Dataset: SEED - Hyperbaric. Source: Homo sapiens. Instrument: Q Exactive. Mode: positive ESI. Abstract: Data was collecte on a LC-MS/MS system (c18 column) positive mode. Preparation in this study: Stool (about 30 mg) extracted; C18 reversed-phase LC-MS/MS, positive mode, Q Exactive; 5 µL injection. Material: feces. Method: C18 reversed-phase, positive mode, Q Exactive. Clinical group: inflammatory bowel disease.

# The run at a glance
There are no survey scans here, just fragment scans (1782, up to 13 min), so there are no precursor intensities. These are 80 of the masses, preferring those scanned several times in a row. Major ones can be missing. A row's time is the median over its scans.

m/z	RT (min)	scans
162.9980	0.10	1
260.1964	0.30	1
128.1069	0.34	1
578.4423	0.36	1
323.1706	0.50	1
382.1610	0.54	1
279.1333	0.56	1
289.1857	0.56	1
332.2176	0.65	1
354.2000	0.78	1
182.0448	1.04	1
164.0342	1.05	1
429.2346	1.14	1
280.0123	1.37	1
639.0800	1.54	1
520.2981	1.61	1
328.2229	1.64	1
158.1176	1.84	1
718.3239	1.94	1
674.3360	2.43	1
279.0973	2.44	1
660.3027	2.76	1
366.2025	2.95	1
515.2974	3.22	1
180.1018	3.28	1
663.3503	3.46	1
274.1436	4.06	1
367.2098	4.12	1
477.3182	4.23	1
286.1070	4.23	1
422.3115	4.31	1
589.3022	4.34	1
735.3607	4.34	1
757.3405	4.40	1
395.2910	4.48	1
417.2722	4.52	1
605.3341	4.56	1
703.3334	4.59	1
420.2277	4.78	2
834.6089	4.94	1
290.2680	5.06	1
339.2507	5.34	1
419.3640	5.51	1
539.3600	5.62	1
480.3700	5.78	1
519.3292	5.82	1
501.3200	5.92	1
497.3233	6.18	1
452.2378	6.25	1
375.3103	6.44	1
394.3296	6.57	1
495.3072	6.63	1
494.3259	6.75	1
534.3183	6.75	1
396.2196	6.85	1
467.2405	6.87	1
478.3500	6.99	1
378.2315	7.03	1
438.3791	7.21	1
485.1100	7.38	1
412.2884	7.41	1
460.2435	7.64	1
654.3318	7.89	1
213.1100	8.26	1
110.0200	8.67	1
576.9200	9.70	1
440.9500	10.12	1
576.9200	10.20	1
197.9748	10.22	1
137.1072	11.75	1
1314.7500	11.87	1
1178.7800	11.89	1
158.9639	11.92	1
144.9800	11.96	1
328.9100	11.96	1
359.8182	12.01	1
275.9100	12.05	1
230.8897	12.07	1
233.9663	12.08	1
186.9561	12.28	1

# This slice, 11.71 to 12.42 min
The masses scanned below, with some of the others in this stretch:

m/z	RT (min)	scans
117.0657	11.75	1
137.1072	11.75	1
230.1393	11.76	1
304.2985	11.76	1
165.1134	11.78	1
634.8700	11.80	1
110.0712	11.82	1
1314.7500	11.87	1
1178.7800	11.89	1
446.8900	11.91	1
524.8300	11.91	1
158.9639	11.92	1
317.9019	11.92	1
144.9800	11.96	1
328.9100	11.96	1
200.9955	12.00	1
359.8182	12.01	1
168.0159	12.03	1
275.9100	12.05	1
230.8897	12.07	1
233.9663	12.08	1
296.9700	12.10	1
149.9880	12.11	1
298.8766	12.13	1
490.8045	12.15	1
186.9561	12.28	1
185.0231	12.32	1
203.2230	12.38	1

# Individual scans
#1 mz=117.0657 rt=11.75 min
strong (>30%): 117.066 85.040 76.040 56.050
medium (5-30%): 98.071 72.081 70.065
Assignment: The ion is C4H9N2O2+.
Annotated peaks:
  m/z 56.050 C3H6N+ (CH3NO2 lost)
  m/z 76.040 C2H6NO2+ (C2H3N lost)
  m/z 85.040 C3H5N2O+ (CH4O lost)
  m/z 117.066 C4H9N2O2+ (precursor)

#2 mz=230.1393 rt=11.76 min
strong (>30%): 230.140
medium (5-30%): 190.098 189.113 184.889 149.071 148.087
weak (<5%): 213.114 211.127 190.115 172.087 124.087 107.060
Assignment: The ion is C12H16N5+.
Annotated peaks:
  m/z 107.060 C6H7N2+
  m/z 124.087 C6H10N3+
  m/z 148.087 C8H10N3+ (C4H6N2 lost)
  m/z 172.087 C10H10N3+ (C2H6N2 lost)
  m/z 189.113 C10H13N4+ (C2H3N lost)
  m/z 213.114 C12H13N4+ (NH3 lost)
  m/z 230.140 C12H16N5+ (precursor)

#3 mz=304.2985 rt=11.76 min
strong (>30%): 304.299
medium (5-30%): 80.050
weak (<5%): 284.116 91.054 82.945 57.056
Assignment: Tentatively Cetylpyridinium, CCCCCCCCCCCCCCCC[n+]1ccccc1 or a related isomer (C21H38N, [M]+).
Structure candidates for C21H38N [M]+, most likely first:
  Cetylpyridinium, CCCCCCCCCCCCCCCC[n+]1ccccc1: 0.41
  something else: 0.59
Annotated peaks:
  m/z 80.050 C5H6N+
  m/z 91.054 C7H7+
  m/z 304.299 C21H38N+ (precursor)

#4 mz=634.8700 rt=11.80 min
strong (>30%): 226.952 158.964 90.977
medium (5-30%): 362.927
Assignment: Reads as inorganic or metal-containing ion.

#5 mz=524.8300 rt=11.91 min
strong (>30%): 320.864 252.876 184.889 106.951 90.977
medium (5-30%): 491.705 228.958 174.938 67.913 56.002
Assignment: Reads as inorganic or metal-containing ion.

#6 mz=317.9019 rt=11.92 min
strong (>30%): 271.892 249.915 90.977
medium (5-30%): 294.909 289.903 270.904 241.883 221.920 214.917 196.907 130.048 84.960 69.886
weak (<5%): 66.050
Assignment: Reads as inorganic or metal-containing ion.

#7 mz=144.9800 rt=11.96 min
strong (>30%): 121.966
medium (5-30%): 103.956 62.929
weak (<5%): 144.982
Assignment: Reads as inorganic or metal-containing ion. A better scan would help confirm this.

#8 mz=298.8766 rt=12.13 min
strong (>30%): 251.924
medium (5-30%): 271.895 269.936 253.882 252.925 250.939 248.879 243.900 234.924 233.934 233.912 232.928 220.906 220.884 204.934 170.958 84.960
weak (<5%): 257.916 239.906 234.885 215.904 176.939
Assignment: Reads as inorganic or metal-containing ion.

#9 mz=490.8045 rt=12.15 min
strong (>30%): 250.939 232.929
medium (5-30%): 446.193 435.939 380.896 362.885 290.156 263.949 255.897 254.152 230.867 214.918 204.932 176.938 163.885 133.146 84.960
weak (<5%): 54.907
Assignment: Reads as inorganic or metal-containing ion.

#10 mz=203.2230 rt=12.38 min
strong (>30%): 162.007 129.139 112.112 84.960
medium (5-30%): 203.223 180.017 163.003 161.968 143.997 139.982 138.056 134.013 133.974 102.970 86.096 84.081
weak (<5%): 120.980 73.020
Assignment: Likely Spermine, NCCCNCCCCNCCCN (C10H26N4, [M+H]+). Much of the strong signal is not assigned to this ion.

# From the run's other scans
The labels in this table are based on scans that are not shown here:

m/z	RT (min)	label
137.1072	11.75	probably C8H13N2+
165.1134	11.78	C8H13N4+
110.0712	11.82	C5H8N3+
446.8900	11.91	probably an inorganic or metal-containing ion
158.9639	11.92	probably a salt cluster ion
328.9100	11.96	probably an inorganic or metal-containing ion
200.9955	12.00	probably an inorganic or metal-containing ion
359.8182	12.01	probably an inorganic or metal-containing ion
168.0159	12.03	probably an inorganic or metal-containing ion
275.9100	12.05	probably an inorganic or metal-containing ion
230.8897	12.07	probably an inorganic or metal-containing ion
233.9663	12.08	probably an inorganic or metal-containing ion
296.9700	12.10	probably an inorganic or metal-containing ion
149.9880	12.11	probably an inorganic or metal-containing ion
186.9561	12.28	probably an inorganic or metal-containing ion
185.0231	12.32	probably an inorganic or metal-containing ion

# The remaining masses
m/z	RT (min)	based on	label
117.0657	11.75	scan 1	C4H9N2O2+
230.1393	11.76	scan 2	C12H16N5+
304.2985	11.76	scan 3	tentatively Cetylpyridinium or an isomer, C21H38N [M]+, usually a lab contaminant
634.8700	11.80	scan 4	probably an inorganic or metal-containing ion
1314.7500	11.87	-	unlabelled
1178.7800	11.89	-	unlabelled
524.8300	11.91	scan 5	probably an inorganic or metal-containing ion
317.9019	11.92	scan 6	probably an inorganic or metal-containing ion
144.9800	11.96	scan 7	probably an inorganic or metal-containing ion
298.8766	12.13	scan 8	probably an inorganic or metal-containing ion
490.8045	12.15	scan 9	probably an inorganic or metal-containing ion
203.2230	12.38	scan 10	likely Spermine, C10H26N4 [M+H]+ (the spectrum may be mixed)